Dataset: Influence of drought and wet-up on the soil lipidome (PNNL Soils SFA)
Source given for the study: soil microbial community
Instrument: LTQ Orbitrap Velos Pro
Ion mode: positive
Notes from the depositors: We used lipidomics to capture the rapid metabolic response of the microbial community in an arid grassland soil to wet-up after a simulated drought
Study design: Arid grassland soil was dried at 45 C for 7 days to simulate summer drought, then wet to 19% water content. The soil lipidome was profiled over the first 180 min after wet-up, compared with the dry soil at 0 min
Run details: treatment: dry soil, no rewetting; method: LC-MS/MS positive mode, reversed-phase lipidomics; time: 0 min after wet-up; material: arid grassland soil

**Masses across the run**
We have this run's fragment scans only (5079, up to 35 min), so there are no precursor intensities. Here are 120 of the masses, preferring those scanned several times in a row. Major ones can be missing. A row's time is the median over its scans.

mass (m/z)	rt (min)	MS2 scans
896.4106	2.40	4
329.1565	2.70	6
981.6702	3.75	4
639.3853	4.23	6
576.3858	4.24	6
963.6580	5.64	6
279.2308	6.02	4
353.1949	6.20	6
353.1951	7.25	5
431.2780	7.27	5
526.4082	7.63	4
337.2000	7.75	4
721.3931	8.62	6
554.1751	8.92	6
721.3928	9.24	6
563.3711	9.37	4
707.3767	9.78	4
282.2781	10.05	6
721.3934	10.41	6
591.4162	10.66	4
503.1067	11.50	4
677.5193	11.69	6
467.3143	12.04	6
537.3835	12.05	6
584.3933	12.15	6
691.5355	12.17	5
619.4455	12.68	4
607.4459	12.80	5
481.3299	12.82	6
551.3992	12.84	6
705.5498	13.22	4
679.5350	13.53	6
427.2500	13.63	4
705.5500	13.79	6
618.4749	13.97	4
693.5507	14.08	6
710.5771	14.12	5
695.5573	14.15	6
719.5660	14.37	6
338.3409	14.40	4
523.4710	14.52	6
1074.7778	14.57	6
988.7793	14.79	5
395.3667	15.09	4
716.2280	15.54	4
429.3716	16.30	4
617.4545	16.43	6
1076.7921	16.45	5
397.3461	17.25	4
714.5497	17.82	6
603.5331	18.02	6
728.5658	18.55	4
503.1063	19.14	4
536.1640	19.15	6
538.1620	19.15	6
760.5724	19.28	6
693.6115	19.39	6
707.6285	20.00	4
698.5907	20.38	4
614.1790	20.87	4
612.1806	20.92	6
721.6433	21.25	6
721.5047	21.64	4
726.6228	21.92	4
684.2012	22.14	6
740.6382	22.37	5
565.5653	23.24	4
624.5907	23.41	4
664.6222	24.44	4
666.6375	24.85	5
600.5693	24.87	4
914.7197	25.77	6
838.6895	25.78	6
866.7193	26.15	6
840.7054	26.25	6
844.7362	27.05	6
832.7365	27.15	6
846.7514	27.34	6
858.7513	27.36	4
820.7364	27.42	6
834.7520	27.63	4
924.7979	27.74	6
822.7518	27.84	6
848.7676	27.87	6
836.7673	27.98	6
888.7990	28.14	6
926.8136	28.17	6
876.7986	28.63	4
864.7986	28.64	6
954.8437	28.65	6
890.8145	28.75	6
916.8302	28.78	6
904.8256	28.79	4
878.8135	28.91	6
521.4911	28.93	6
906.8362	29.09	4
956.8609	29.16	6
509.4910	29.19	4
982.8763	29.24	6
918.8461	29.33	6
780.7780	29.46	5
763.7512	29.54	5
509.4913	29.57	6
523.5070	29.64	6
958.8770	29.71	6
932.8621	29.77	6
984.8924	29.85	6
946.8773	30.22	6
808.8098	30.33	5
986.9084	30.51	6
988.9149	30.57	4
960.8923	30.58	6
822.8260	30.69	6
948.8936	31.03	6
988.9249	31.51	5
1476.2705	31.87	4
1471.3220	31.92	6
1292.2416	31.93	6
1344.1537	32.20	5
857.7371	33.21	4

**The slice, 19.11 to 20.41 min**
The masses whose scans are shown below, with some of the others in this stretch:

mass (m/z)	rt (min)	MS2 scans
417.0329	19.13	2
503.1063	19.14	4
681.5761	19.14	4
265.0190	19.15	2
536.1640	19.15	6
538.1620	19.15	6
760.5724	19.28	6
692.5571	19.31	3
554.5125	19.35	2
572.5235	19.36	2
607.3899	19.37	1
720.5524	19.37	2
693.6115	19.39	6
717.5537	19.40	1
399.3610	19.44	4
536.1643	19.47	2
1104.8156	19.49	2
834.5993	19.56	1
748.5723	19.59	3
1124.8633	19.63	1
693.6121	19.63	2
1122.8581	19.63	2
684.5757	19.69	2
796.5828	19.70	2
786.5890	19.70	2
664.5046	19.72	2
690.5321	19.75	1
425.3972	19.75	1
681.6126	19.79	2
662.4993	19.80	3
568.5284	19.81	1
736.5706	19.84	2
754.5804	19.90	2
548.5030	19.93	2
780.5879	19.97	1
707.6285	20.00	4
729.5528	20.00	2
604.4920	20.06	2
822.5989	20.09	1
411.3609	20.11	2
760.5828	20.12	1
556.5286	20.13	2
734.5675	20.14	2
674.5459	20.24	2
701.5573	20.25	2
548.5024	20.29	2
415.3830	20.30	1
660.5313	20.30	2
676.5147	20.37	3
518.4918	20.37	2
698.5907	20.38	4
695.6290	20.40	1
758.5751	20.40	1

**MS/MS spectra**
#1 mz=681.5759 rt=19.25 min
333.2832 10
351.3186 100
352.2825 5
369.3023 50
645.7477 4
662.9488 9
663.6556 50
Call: The ion is C40H77N2O6+. This scan alone may not settle the call. Much of the strong signal is not assigned to this ion.

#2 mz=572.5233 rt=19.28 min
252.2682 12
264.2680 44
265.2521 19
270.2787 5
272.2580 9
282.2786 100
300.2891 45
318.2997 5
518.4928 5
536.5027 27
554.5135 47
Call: Tentatively the lipid Cer 34:0;O4 (C34H69NO5, [M+H]+). Confidence 0.56.
Peak formulas, by exact mass: 252.2682 = C17H34N+; 264.2680 = C18H34N+; 265.2521 = C18H33O+; 270.2787 = C17H36NO+; 272.2580 = C16H34NO2+; 282.2786 = C18H36NO+; 300.2891 = C18H38NO2+; 318.2997 = C18H40NO3+; 518.4928 = C34H64NO2+; 536.5027 = C34H66NO3+; 554.5135 = C34H68NO4+

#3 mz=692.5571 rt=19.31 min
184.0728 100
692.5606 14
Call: Likely formula C38H78NO7P ([M+H]+, ion C38H79NO7P+). Confidence 0.92.
Peak formulas, by exact mass: 184.0728 = C5H15NO4P+; 692.5606 = C38H79NO7P+ precursor

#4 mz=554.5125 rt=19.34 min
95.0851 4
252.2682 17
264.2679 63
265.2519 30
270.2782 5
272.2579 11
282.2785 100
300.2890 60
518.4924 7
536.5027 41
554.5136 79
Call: Comes out with scan 2, and the two masses fit one molecule, C34H69NO5, as [M+H]+ there and [M+H-H2O]+ here. That would make the ion C34H68NO4+.
Peak formulas, by exact mass: 95.0851 = C7H11+; 252.2682 = C17H34N+; 264.2679 = C18H34N+; 265.2519 = C18H33O+; 270.2782 = C17H36NO+; 272.2579 = C16H34NO2+; 282.2785 = C18H36NO+; 300.2890 = C18H38NO2+; 518.4924 = C34H64NO2+; 536.5027 = C34H66NO3+; 554.5136 = C34H68NO4+ precursor

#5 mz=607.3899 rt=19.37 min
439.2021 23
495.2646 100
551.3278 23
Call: Likely formula C38H55O4P ([M+H]+, ion C38H56O4P+). Confidence 0.88.
Peak formulas, by exact mass: 439.2021 = C26H32O4P+; 495.2646 = C30H40O4P+; 551.3278 = C34H48O4P+
Chance of each structure for C38H55O4P [M+H]+: CC(C)(C)c1ccc(OP(=O)(Oc2ccc(C(C)(C)C)cc2C(C)(C)C)Oc2ccc(C(C)(C)C)cc2C(C)(C)C)cc1 (in silico), p=16%; (2-tert-butylphenyl) bis(2,4-ditert-butylphenyl) phosphate, CC(C)(C)c1ccc(OP(=O)(Oc2ccccc2C(C)(C)C)Oc2ccc(C(C)(C)C)cc2C(C)(C)C)c(C(C)(C)C)c1, p=4%; not listed, p=80%

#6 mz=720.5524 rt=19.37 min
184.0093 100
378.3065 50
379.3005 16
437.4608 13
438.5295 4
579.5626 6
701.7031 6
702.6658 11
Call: The ion is C39H79NO8P+. This scan alone may not settle the call.

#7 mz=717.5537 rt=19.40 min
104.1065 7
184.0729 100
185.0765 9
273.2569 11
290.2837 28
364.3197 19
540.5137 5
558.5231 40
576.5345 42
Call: Precursor loses C2H8NO4P to 576.5345. Fragments with one fitting formula: 104.1065 C5H14NO+. Ranked ion formulas (unconfirmed): C39H78N2O7P+ 0.22.

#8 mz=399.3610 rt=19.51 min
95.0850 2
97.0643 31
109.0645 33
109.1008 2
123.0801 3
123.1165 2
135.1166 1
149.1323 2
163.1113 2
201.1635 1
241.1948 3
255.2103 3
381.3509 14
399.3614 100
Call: Tentatively campest-4-en-3-one, CC(C)C(C)CCC(C)C1CCC2C3CCC4=CC(=O)CCC4(C)C3CCC12C (C28H46O, [M+H]+). Confidence 0.68.
Peak formulas, by exact mass: 95.0850 = C7H11+; 97.0643 = C6H9O+; 109.0645 = C7H9O+; 109.1008 = C8H13+; 123.0801 = C8H11O+; 123.1165 = C9H15+; 135.1166 = C10H15+; 149.1323 = C11H17+; 163.1113 = C11H15O+; 201.1635 = C15H21+; 241.1948 = C18H25+; 255.2103 = C19H27+; 381.3509 = C28H45+; 399.3614 = C28H47O+ precursor
Chance of each structure for C28H46O [M+H]+: campest-4-en-3-one, CC(C)C(C)CCC(C)C1CCC2C3CCC4=CC(=O)CCC4(C)C3CCC12C, p=68%; CCC(C)CCCC(C)C1CCC2C3CCC4=CC(=O)CCC4(C)C3CCC12C, p=3%; not listed, p=29%

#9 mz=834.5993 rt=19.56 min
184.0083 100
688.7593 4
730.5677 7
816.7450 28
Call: Ion formula probably C48H85NO8P+. This scan alone may not settle the call.

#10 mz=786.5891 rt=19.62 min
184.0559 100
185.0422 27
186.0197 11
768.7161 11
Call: Ion formula probably C44H83NO8P+. What was isolated is the M+2 isotope of that ion.

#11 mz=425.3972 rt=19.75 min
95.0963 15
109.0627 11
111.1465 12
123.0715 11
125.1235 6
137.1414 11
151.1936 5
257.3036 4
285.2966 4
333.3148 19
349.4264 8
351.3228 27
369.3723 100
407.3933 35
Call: Ion formula probably C27H53O3+.

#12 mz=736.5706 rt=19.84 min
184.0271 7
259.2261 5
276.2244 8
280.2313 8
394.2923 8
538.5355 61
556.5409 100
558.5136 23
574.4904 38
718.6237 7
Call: The ion is C43H78NO8+. This scan alone may not settle the call. Confidence 0.96.
Peak formulas, by exact mass: 259.2261 = C15H31O3+; 558.5136 = C41H66+•

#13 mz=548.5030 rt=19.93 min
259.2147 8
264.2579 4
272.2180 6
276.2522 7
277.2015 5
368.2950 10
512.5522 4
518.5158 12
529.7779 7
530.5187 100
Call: The ion is C35H66NO3+. This scan alone may not settle the call. Much of the strong signal is not assigned to this ion.

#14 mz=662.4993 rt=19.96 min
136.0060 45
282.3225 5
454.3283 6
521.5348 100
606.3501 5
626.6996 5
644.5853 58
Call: Likely inorganic or metal-containing ion. This scan alone may not settle the call. Confidence 0.78.

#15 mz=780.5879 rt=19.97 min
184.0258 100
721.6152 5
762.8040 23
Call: Ion formula probably C45H83NO7P+.

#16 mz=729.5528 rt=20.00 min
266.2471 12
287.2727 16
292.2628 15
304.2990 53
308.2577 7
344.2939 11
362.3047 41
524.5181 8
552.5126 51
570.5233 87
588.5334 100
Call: Tentatively the lipid PE-Cer 38:3;O3 (C40H77N2O7P, [M+H]+). Confidence 0.59.
Peak formulas, by exact mass: 266.2471 = C17H32NO+; 287.2727 = C21H35+; 292.2628 = C19H34NO+; 304.2990 = C21H38N+; 308.2577 = C19H34NO2+; 344.2939 = C23H38NO+; 362.3047 = C23H40NO2+; 524.5181 = C37H66N+; 552.5126 = C38H66NO+; 570.5233 = C38H68NO2+; 588.5334 = C38H70NO3+

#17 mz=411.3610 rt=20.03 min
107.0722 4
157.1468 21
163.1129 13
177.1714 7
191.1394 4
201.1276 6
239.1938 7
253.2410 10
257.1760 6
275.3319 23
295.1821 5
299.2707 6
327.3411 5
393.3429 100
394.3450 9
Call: Ion formula probably C29H47O+. This scan alone may not settle the call.

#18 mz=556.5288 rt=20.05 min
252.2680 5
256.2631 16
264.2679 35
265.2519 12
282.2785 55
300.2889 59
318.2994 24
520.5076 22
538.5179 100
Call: Probably Cer 34:0;O3, C34H69NO4, as [M+H]+. Confidence 0.79.
Peak formulas, by exact mass: 252.2680 = C17H34N+; 256.2631 = C16H34NO+; 264.2679 = C18H34N+; 265.2519 = C18H33O+; 282.2785 = C18H36NO+; 300.2889 = C18H38NO2+; 318.2994 = C18H40NO3+; 520.5076 = C34H66NO2+; 538.5179 = C34H68NO3+

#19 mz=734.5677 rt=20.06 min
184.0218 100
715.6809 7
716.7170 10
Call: Ion formula probably C40H81NO8P+. This scan alone may not settle the call.

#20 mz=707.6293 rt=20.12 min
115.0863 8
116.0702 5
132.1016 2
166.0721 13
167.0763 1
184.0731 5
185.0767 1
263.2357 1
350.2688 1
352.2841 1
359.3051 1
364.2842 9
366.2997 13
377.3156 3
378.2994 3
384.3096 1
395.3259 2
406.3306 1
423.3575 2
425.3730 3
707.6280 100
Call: Fragments with one fitting formula: 166.0721 C6H8N5O+, 132.1016 C6H14NO2+, 116.0702 C5H10NO2+, 115.0863 C5H11N2O+.

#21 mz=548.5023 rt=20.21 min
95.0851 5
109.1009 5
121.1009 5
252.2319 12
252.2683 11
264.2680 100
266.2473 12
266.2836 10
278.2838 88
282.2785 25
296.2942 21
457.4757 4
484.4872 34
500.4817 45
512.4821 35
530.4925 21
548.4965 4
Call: ceramide; Cer 35:3;O2; C35H65NO3; [M+H]+. Only the total of carbons and double bonds is known.
Peak formulas, by exact mass: 95.0851 = C7H11+; 109.1009 = C8H13+; 121.1009 = C9H13+; 252.2319 = C16H30NO+; 252.2683 = C17H34N+; 264.2680 = C18H34N+; 266.2473 = C17H32NO+; 266.2836 = C18H36N+; 278.2838 = C19H36N+; 282.2785 = C18H36NO+; 296.2942 = C19H38NO+; 457.4757 = C33H61+; 484.4872 = C34H62N+; 500.4817 = C34H62NO+; 512.4821 = C35H62NO+; 530.4925 = C35H64NO2+; 548.4965 = C35H66NO3+ precursor

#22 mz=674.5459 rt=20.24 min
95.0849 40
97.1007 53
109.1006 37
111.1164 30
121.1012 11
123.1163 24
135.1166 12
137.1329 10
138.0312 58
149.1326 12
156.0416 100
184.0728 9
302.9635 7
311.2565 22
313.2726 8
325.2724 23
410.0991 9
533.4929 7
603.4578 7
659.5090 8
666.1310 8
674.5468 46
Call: Likely formula C38H76NO6P ([M+H]+, ion C38H77NO6P+). Confidence 0.80.
Peak formulas, by exact mass: 95.0849 = C7H11+; 97.1007 = C7H13+; 109.1006 = C8H13+; 111.1164 = C8H15+; 121.1012 = C9H13+; 123.1163 = C9H15+; 135.1166 = C10H15+; 137.1329 = C10H17+; 138.0312 = C3H9NO3P+; 149.1326 = C11H17+; 156.0416 = C3H11NO4P+; 184.0728 = C5H15NO4P+; 311.2565 = C19H35O3+; 313.2726 = C19H37O3+; 325.2724 = C20H37O3+; 533.4929 = C35H65O3+; 674.5468 = C38H77NO6P+ precursor

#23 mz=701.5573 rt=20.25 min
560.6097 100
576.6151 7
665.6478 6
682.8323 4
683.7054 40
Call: The ion is C39H78N2O6P+. This scan alone may not settle the call. Much of the strong signal is not assigned to this ion.

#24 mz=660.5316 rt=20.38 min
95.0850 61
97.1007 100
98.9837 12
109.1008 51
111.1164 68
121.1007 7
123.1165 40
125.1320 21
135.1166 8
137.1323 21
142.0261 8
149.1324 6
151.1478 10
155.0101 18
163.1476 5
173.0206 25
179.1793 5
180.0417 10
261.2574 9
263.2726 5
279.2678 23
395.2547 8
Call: Tentatively the lipid PE O-32:2 (C37H74NO6P, [M+H]+). Confidence 0.59.
Peak formulas, by exact mass: 95.0850 = C7H11+; 97.1007 = C7H13+; 98.9837 = H4O4P+; 109.1008 = C8H13+; 111.1164 = C8H15+; 121.1007 = C9H13+; 123.1165 = C9H15+; 125.1320 = C9H17+; 135.1166 = C10H15+; 137.1323 = C10H17+; 142.0261 = C2H9NO4P+; 149.1324 = C11H17+; 151.1478 = C11H19+; 155.0101 = C3H8O5P+; 163.1476 = C12H19+; 173.0206 = C3H10O6P+; 179.1793 = C13H23+; 180.0417 = C5H11NO4P+; 261.2574 = C19H33+; 263.2726 = C19H35+; 279.2678 = C19H35O+; 395.2547 = C19H40O6P+

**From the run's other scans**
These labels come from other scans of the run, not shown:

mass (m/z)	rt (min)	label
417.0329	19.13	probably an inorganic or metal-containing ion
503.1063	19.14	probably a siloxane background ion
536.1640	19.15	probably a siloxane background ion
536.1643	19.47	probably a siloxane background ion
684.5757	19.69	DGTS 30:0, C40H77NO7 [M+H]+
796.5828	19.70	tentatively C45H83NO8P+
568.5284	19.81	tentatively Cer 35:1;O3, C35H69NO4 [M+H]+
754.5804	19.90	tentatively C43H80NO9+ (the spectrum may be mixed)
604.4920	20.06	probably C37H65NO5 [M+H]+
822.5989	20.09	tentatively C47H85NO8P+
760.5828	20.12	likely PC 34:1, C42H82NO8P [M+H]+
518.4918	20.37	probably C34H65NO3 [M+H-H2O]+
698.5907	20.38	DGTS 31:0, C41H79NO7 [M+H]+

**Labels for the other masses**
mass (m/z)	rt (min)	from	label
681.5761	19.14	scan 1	probably C40H77N2O6+ (the spectrum may be mixed)
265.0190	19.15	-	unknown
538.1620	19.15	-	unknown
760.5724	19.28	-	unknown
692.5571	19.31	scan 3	probably C38H78NO7P [M+H]+
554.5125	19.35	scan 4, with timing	probably [M+H-H2O]+ of the molecule that gives 572.5235 (tentatively Cer 34:0;O4)
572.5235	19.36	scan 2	tentatively Cer 34:0;O4, C34H69NO5 [M+H]+
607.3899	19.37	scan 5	probably C38H55O4P [M+H]+
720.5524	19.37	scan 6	probably C39H79NO8P+
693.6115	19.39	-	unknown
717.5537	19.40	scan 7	unknown
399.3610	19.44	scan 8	tentatively campest-4-en-3-one, C28H46O [M+H]+
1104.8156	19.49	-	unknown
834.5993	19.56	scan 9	tentatively C48H85NO8P+
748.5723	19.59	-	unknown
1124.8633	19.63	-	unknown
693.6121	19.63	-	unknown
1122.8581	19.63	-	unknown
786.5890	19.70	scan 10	perhaps an isotope peak of C44H83NO8P+
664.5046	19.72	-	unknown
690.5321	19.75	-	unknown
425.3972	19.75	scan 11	tentatively C27H53O3+
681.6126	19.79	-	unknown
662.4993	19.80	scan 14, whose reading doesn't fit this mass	unknown
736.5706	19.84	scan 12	probably C43H78NO8+
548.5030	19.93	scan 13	probably C35H66NO3+ (the spectrum may be mixed)
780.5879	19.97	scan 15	tentatively C45H83NO7P+
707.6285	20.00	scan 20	unknown
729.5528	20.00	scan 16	tentatively PE-Cer 38:3;O3, C40H77N2O7P [M+H]+
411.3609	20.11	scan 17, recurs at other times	tentatively C29H47O+ (perhaps background, or a peak's tail)
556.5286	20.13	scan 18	likely Cer 34:0;O3, C34H69NO4 [M+H]+
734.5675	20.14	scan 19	tentatively C40H81NO8P+
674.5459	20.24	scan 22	probably C38H76NO6P [M+H]+
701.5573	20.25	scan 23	probably C39H78N2O6P+ (the spectrum may be mixed)
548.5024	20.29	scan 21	Cer 35:3;O2, C35H65NO3 [M+H]+
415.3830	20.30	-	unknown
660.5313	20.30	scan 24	tentatively PE O-32:2, C37H74NO6P [M+H]+
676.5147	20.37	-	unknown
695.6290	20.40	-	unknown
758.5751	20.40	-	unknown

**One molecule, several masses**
- At 19.36 min, 2 masses probably come from one molecule, tentatively Cer 34:0;O4 (C34H69NO5): 572.5235 [M+H]+ and 554.5125 [M+H-H2O]+.